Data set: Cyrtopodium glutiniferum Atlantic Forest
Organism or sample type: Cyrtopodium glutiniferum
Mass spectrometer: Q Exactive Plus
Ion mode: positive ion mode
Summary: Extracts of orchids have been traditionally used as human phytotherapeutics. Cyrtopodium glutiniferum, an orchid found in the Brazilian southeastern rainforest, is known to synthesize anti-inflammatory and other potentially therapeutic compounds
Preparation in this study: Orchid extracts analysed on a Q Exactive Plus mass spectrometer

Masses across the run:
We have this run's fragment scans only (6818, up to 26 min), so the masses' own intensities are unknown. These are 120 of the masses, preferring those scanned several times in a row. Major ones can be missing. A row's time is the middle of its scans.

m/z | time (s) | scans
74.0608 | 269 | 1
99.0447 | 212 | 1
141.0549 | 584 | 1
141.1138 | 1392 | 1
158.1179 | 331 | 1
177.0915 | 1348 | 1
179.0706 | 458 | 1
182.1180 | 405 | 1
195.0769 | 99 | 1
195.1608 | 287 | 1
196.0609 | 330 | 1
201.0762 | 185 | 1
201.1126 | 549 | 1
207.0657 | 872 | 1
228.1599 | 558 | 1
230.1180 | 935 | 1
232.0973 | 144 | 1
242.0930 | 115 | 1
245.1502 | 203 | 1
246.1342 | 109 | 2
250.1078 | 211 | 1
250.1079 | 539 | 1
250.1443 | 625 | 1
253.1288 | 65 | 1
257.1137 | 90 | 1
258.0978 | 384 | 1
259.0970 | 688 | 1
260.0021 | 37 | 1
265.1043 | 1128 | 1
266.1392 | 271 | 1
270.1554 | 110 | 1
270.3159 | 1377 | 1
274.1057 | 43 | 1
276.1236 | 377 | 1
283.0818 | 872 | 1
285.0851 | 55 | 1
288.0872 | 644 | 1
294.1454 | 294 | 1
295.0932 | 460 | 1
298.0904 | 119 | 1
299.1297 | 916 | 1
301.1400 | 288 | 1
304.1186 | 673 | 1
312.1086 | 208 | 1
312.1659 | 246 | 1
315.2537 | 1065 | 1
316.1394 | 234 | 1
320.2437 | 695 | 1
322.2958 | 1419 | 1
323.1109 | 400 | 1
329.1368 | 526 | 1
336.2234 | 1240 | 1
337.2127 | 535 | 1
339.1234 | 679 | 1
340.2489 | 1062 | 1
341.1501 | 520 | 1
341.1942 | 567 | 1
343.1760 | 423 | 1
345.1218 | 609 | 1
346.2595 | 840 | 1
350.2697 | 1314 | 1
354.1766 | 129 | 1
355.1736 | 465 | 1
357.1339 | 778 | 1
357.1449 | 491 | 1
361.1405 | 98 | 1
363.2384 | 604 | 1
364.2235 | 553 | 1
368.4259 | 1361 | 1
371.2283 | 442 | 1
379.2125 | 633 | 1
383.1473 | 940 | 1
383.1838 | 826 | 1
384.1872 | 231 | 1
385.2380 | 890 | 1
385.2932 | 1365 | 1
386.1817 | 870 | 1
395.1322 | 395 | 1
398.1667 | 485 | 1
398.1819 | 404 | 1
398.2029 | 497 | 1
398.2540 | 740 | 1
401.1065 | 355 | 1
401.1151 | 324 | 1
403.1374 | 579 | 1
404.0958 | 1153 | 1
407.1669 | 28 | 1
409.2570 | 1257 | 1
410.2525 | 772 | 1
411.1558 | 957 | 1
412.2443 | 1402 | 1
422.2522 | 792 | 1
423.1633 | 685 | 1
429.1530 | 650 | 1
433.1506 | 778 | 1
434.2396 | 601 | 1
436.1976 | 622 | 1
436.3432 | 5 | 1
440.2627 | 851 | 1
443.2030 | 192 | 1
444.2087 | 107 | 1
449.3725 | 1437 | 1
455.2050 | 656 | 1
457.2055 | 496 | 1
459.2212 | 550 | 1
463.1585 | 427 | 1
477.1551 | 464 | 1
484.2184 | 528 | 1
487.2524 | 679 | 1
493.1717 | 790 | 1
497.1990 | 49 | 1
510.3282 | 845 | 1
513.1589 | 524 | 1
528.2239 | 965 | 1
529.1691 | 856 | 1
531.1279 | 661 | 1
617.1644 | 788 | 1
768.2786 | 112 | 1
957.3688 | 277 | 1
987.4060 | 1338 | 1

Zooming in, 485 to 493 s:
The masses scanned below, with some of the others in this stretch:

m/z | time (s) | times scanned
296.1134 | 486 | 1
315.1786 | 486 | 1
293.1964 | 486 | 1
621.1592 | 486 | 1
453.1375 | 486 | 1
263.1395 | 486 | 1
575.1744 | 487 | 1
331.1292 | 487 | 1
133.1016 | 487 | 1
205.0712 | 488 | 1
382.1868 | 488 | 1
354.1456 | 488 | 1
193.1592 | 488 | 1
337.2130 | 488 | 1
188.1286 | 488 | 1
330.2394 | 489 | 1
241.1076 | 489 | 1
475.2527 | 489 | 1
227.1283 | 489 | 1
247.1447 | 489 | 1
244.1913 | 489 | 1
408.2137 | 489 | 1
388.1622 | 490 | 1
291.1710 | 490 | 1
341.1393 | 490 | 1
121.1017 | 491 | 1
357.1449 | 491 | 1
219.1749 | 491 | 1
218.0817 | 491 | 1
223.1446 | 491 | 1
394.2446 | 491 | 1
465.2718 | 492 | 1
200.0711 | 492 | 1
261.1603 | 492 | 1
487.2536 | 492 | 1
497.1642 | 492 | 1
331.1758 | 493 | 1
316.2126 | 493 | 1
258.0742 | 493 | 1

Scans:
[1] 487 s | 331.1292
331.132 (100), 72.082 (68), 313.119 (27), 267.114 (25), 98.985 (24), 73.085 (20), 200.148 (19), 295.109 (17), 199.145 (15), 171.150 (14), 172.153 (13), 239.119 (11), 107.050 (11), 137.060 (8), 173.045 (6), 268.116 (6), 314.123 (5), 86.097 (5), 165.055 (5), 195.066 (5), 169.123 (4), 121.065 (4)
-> Tentative composition C17H19N2O5+. This scan alone may not settle the call.
Annotated peaks: 331.132 C17H19N2O5+ (precursor); 295.109 C17H15N2O3+; 267.114 C16H15N2O2+; 239.119 C15H15N2O+; 195.066 C10H11O4+; 173.045 C7H9O5+; 165.055 C9H9O3+; 137.060 C8H9O2+; 121.065 C8H9O+; 107.050 C7H7O+; 86.097 C5H12N+; 72.082 C4H10N+

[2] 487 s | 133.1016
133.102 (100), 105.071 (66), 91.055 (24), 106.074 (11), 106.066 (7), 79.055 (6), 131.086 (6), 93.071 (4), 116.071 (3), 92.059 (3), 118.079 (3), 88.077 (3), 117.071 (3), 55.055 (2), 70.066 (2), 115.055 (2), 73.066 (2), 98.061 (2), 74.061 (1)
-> Composition C10H13+; not identified further. Class: Benzene and substituted derivatives.
Annotated peaks: 133.102 C10H13+ (precursor); 105.071 C8H9+; 93.071 C7H9+; 91.055 C7H7+; 79.055 C6H7+

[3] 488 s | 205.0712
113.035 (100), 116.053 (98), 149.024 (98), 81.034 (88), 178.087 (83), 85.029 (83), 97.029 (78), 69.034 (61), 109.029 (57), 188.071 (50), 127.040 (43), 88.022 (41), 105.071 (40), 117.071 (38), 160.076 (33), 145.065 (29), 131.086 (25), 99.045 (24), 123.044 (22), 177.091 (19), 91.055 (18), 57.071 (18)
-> Composition C8H13O6+; not identified further.

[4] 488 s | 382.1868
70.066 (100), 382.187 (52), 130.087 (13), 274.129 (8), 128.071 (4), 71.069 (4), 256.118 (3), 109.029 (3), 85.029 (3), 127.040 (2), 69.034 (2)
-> Likely formula C19H27NO7 ([M+H]+, ion C19H28NO7+).
Structure candidates for C19H27NO7 [M+H]+, most likely first: O=C(CC1CCCN1)OCC1OC(OCc2ccccc2)C(O)C(O)C1O (in silico): 14%; none of these: 86%
Annotated peaks: 382.187 C19H28NO7+ (precursor); 274.129 C12H20NO6+; 130.087 C6H12NO2+; 128.071 C6H10NO2+; 70.066 C4H8N+

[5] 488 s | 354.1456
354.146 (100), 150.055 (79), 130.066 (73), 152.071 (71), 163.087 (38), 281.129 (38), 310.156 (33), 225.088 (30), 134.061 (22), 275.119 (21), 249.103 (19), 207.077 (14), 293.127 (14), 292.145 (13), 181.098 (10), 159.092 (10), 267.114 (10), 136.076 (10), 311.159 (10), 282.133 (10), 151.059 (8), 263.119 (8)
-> Likely formula C19H19N3O4 ([M+H]+, ion C19H20N3O4+).
Structure candidates for C19H19N3O4 [M+H]+, most likely first: Cc1ncc(CO)c(C2NC(C(=O)O)Cc3c2[nH]c2ccccc32)c1O: 46%; Cc1ncc(CO)c(C=NC(Cc2c[nH]c3ccccc23)C(=O)O)c1O: 9%; O=C(O)C1=CC(=CC=NC(Cc2c[nH]c3ccccc23)C(=O)O)CCN1: 3%; none of these: 42%
Annotated peaks: 354.146 C19H20N3O4+ (precursor); 310.156 C18H20N3O2+; 292.145 C18H18N3O+; 281.129 C17H17N2O2+; 275.119 C18H15N2O+; 267.114 C16H15N2O2+; 263.119 C17H15N2O+; 249.103 C16H13N2O+; 225.088 C10H13N2O4+; 207.077 C10H11N2O3+; 181.098 C9H13N2O2+; 163.087 C9H11N2O+; 159.092 C10H11N2+; 152.071 C8H10NO2+; 150.055 C8H8NO2+; 136.076 C8H10NO+; 134.061 C8H8NO+; 130.066 C9H8N+

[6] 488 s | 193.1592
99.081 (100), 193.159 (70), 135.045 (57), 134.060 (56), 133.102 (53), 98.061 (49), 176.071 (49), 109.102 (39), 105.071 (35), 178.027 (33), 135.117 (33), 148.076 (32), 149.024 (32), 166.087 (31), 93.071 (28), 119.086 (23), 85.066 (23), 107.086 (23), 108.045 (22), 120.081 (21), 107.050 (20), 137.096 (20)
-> Precursor loses C4H8 to 137.096. Fragments with one fitting formula: 137.096 C9H13O+, 135.117 C10H15+, 133.102 C10H13+, 120.081 C8H10N+, 119.086 C9H11+, 109.102 C8H13+, 107.086 C8H11+, 107.050 C7H7O+, 105.071 C8H9+, 99.081 C6H11O+, 93.071 C7H9+, 85.066 C5H9O+. Commonly read as 120.081 (phenylalanine immonium), though other structures fit. Formula: undetermined. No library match.

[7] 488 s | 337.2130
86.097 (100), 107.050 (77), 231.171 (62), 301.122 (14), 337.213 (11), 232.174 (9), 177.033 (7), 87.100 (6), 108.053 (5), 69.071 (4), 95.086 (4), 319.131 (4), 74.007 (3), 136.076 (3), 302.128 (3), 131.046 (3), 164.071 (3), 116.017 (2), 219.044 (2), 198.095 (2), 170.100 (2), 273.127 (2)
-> Likely formula C18H28N2O4 ([M+H]+, ion C18H29N2O4+). Class: Carboxylic acids and derivatives.
Annotated peaks: 337.213 C18H29N2O4+ (precursor); 231.171 C11H23N2O3+; 107.050 C7H7O+; 86.097 C5H12N+; 69.071 C5H9+

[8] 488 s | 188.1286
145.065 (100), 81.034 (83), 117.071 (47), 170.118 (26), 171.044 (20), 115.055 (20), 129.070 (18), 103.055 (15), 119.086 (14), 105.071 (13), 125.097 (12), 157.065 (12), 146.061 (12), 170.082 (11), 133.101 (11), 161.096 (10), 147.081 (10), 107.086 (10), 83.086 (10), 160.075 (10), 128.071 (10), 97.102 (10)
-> Composition C9H18NO3+; not identified further.

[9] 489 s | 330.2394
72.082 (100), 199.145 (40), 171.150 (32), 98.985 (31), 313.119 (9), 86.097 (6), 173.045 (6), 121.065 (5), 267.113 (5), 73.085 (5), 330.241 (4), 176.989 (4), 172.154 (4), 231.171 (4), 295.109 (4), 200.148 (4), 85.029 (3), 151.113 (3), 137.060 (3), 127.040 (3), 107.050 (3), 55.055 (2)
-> Likely formula C16H31N3O4 ([M+H]+, ion C16H32N3O4+).
Structure candidates for C16H31N3O4 [M+H]+, most likely first: Val-Val-Leu, CC(C)CC(NC(=O)C(NC(=O)C(N)C(C)C)C(C)C)C(=O)O: 9%; Val-Val-Ile, CCC(C)C(NC(=O)C(NC(=O)C(N)C(C)C)C(C)C)C(=O)O: 8%; none of these: 83%
Annotated peaks: 330.241 C16H32N3O4+ (precursor); 231.171 C11H23N2O3+; 199.145 C10H19N2O2+; 171.150 C9H19N2O+; 121.065 C8H9O+; 86.097 C5H12N+; 72.082 C4H10N+

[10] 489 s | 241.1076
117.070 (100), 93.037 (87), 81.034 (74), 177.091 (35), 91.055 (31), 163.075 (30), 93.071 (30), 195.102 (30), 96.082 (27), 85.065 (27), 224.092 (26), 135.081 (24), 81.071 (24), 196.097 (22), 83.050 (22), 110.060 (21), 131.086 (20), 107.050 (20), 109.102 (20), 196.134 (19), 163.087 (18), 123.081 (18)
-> Precursor loses CH2O2 to 195.102, CH2O2 + H2O to 177.091. Fragments with one fitting formula: 135.081 C9H11O+, 131.086 C10H11+, 123.081 C8H11O+, 117.070 C9H9+, 110.060 C6H8NO+, 109.102 C8H13+, 107.050 C7H7O+, 96.082 C6H10N+, 93.071 C7H9+, 91.055 C7H7+, 85.065 C5H9O+, 83.050 C5H7O+, 81.071 C6H9+, 81.034 C5H5O+. Commonly read as 91.055 (benzyl or tropylium), though other structures fit. Formula: undetermined. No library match.

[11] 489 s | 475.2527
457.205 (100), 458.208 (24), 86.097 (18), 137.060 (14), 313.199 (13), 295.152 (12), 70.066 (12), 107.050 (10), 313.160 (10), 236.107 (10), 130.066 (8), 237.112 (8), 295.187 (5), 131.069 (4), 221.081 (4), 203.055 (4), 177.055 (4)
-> Fragments with one fitting formula: 130.066 C9H8N+, 107.050 C7H7O+, 86.097 C5H12N+, 70.066 C4H8N+. Commonly read as 86.097 (leucine or isoleucine immonium), though other structures fit. Formula: undetermined. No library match.

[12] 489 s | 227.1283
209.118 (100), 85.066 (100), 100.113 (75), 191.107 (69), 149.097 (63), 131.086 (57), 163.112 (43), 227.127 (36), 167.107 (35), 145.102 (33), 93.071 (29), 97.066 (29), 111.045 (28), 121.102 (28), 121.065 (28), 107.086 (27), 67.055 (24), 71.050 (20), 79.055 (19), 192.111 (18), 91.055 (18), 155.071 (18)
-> Composition C12H19O4+; not identified further.
Annotated peaks: 227.127 C12H19O4+ (precursor); 209.118 C12H17O3+; 191.107 C12H15O2+; 167.107 C10H15O2+; 163.112 C11H15O+; 155.071 C8H11O3+; 149.097 C10H13O+; 145.102 C11H13+; 131.086 C10H11+; 121.102 C9H13+; 121.065 C8H9O+; 111.045 C6H7O2+; 107.086 C8H11+; 97.066 C6H9O+; 93.071 C7H9+; 91.055 C7H7+; 85.066 C5H9O+; 79.055 C6H7+; 71.050 C4H7O+; 67.055 C5H7+

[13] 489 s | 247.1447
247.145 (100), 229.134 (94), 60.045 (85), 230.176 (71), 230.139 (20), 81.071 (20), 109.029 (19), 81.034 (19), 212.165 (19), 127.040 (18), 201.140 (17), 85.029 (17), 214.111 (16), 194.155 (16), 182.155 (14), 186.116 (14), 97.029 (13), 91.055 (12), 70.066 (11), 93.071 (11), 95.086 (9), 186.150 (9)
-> Composition C14H19N2O2+; not identified further. This scan alone may not settle the call.
Annotated peaks: 247.145 C14H19N2O2+ (precursor); 229.134 C14H17N2O+; 214.111 C13H14N2O+•; 201.140 C13H17N2+; 186.116 C12H14N2+•; 109.029 C6H5O2+; 97.029 C5H5O2+; 95.086 C7H11+; 93.071 C7H9+; 91.055 C7H7+; 85.029 C4H5O2+; 81.071 C6H9+; 81.034 C5H5O+; 70.066 C4H8N+; 60.045 C2H6NO+

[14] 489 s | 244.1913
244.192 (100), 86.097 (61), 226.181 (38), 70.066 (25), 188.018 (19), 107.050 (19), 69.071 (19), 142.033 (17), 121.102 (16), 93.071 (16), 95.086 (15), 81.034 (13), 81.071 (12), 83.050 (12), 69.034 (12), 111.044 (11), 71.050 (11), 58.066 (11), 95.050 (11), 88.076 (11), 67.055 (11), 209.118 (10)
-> Composition C13H26NO3+; not identified further.
Annotated peaks: 244.192 C13H26NO3+ (precursor); 226.181 C13H24NO2+; 121.102 C9H13+; 111.044 C6H7O2+; 107.050 C7H7O+; 95.086 C7H11+; 95.050 C6H7O+; 93.071 C7H9+; 88.076 C4H10NO+; 86.097 C5H12N+; 83.050 C5H7O+; 81.071 C6H9+; 81.034 C5H5O+; 71.050 C4H7O+; 70.066 C4H8N+; 69.071 C5H9+; 69.034 C4H5O+; 67.055 C5H7+; 58.066 C3H8N+

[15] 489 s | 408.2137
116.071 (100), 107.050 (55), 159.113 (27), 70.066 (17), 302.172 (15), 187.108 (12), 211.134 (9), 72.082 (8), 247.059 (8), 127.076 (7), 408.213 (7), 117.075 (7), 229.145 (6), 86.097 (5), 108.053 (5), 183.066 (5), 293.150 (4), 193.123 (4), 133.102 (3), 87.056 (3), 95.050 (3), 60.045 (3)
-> Likely formula C20H29N3O6 ([M+H]+, ion C20H30N3O6+). Class: Carboxylic acids and derivatives.
Annotated peaks: 408.213 C20H30N3O6+ (precursor); 302.172 C13H24N3O5+; 293.150 C15H21N2O4+; 229.145 C12H21O4+; 211.134 C12H19O3+; 187.108 C8H15N2O3+; 183.066 C9H11O4+; 159.113 C7H15N2O2+; 127.076 C7H11O2+; 116.071 C5H10NO2+; 107.050 C7H7O+; 86.097 C5H12N+; 72.082 C4H10N+; 70.066 C4H8N+

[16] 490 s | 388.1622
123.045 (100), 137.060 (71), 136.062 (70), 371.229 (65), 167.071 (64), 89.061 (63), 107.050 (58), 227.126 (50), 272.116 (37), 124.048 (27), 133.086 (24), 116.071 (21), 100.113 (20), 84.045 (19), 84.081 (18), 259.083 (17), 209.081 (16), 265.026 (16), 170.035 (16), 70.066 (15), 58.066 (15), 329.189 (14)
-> Fragments with one fitting formula: 136.062 C5H6N5+, 133.086 C6H13O3+, 123.045 C7H7O2+, 116.071 C5H10NO2+, 107.050 C7H7O+, 100.113 C6H14N+, 89.061 C4H9O2+, 84.081 C5H10N+, 84.045 C4H6NO+, 70.066 C4H8N+. Commonly read as 136.062 (protonated adenine), 133.086 (polyethylene glycol unit), 89.061 (polyethylene glycol unit), though other structures fit. Tentative formulas, best first: C18H22N5O5+, score 0.26. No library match.

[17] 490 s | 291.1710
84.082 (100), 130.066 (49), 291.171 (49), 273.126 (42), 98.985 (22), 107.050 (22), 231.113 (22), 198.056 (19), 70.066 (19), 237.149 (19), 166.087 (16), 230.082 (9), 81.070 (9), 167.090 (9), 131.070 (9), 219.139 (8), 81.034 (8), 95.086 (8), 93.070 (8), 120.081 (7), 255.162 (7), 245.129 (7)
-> Composition C16H23N2O3+; not identified further.
Annotated peaks: 291.171 C16H23N2O3+ (precursor); 245.129 C14H17N2O2+; 231.113 C13H15N2O2+; 219.139 C14H19O2+; 166.087 C9H12NO2+; 130.066 C9H8N+; 120.081 C8H10N+; 107.050 C7H7O+; 95.086 C7H11+; 93.070 C7H9+; 84.082 C5H10N+; 81.070 C6H9+; 81.034 C5H5O+; 70.066 C4H8N+

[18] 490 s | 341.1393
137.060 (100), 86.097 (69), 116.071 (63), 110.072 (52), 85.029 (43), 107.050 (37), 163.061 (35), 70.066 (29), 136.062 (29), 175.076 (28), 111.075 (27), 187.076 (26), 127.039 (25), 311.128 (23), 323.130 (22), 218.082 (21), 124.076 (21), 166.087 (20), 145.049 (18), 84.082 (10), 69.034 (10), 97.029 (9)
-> Precursor loses H2O to 323.130. Fragments with one fitting formula: 163.061 C6H11O5+, 136.062 C5H6N5+, 127.039 C6H7O3+, 124.076 C7H10NO+, 116.071 C5H10NO2+, 110.072 C5H8N3+, 107.050 C7H7O+, 97.029 C5H5O2+, 86.097 C5H12N+, 85.029 C4H5O2+, 84.082 C5H10N+, 70.066 C4H8N+, 69.034 C4H5O+. Commonly read as 163.061 (hexose oxonium), 136.062 (protonated adenine), 110.072 (histidine immonium), though other structures fit. Formula: undetermined. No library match.

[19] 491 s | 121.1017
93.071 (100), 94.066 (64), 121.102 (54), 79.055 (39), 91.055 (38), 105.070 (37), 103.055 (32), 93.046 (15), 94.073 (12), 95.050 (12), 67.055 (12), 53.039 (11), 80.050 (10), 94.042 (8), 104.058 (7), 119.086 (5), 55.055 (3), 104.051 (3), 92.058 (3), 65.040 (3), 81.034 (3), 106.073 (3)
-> Composition C9H13+; not identified further.
Annotated peaks: 121.102 C9H13+ (precursor); 105.070 C8H9+; 93.071 C7H9+; 91.055 C7H7+; 79.055 C6H7+; 67.055 C5H7+; 53.039 C4H5+

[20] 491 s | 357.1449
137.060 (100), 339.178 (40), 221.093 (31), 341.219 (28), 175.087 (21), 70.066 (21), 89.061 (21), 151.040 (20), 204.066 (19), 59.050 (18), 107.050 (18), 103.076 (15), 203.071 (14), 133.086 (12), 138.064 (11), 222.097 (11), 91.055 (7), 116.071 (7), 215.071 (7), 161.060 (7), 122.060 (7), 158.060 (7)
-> [M+H]+ of C19H20N2O5; best candidate, uncertain: COc1cc(CNC(Cc2c[nH]c3ccc(O)cc23)C(=O)O)ccc1O.
Structure candidates for C19H20N2O5 [M+H]+, most likely first: COc1cc(CNC(Cc2c[nH]c3ccc(O)cc23)C(=O)O)ccc1O: 65%; none of these: 35%
Annotated peaks: 221.093 C11H13N2O3+; 215.071 C13H11O3+; 204.066 C11H10NO3+; 203.071 C12H11O3+; 175.087 C10H11N2O+; 161.060 C10H9O2+; 158.060 C10H8NO+; 151.040 C8H7O3+; 137.060 C8H9O2+; 122.060 C7H8NO+; 116.071 C5H10NO2+; 107.050 C7H7O+; 103.076 C5H11O2+; 91.055 C7H7+; 70.066 C4H8N+; 59.050 C3H7O+

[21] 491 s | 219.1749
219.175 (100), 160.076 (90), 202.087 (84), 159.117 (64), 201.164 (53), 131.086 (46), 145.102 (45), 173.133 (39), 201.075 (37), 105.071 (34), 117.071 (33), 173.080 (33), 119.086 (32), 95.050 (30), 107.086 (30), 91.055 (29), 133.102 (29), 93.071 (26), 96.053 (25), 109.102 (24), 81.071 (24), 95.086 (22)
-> Composition C15H23O+; not identified further.
Annotated peaks: 219.175 C15H23O+ (precursor); 201.164 C15H21+; 173.133 C13H17+; 159.117 C12H15+; 145.102 C11H13+; 133.102 C10H13+; 131.086 C10H11+; 119.086 C9H11+; 117.071 C9H9+; 109.102 C8H13+; 107.086 C8H11+; 105.071 C8H9+; 95.086 C7H11+; 95.050 C6H7O+; 93.071 C7H9+; 91.055 C7H7+; 81.071 C6H9+

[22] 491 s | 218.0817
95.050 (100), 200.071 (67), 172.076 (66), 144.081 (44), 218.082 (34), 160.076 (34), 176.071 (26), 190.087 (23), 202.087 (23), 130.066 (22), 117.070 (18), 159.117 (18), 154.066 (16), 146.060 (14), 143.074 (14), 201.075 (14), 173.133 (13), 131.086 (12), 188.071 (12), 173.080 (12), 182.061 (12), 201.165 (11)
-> Composition C12H12NO3+; not identified further.
Annotated peaks: 218.082 C12H12NO3+ (precursor); 200.071 C12H10NO2+; 190.087 C11H12NO2+; 188.071 C11H10NO2+; 182.061 C12H8NO+; 176.071 C10H10NO2+; 172.076 C11H10NO+; 160.076 C10H10NO+; 154.066 C11H8N+; 146.060 C9H8NO+; 144.081 C10H10N+; 143.074 C10H9N+•; 131.086 C10H11+; 130.066 C9H8N+; 117.070 C9H9+; 95.050 C6H7O+

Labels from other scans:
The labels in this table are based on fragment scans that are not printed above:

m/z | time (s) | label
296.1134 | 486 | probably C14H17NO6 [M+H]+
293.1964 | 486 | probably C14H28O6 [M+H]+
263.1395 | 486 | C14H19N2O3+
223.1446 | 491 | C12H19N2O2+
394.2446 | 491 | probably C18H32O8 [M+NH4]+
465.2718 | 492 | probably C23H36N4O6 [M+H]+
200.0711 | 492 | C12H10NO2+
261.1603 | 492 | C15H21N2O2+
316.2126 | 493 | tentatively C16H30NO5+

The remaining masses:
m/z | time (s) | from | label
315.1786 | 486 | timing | probably [M+Na]+ of the molecule that gives 293.1964 (C14H28O6)
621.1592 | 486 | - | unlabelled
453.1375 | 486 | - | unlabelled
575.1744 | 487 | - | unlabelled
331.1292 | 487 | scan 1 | tentatively C17H19N2O5+
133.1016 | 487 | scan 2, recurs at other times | C10H13+ (perhaps background, or a peak's tail)
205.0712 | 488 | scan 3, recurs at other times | probably C8H13O6+ (perhaps background, or a peak's tail)
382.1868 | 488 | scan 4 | probably C19H27NO7 [M+H]+
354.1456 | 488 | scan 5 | probably C19H19N3O4 [M+H]+
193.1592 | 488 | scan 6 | unlabelled
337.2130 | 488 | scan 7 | probably C18H28N2O4 [M+H]+
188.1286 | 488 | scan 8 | probably C9H18NO3+
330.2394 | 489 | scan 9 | probably C16H31N3O4 [M+H]+
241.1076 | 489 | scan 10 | unlabelled
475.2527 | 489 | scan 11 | unlabelled
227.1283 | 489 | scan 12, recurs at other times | C12H19O4+ (perhaps background, or a peak's tail)
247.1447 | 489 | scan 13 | probably C14H19N2O2+
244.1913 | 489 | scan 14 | C13H26NO3+
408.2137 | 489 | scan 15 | probably C20H29N3O6 [M+H]+
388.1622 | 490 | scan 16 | unlabelled
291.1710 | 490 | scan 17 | C16H23N2O3+
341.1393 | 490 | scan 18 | unlabelled
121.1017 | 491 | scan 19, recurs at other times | C9H13+ (perhaps background, or a peak's tail)
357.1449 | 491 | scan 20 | tentatively COc1cc(CNC(Cc2c[nH]c3ccc(O)cc23)C(=O)O)ccc1O, C19H20N2O5 [M+H]+
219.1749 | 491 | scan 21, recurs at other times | C15H23O+ (perhaps background, or a peak's tail)
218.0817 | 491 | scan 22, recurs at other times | C12H12NO3+ (perhaps background, or a peak's tail)
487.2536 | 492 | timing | probably [M+Na]+ of the molecule that gives 465.2718 (C23H36N4O6)
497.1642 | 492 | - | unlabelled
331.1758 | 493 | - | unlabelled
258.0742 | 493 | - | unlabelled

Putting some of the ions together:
- At 486 s, 2 masses probably come from one molecule, C14H28O6: 293.1964 [M+H]+ and 315.1786 [M+Na]+.
- At 492 s, 2 masses probably come from one molecule, C23H36N4O6: 465.2718 [M+H]+ and 487.2536 [M+Na]+.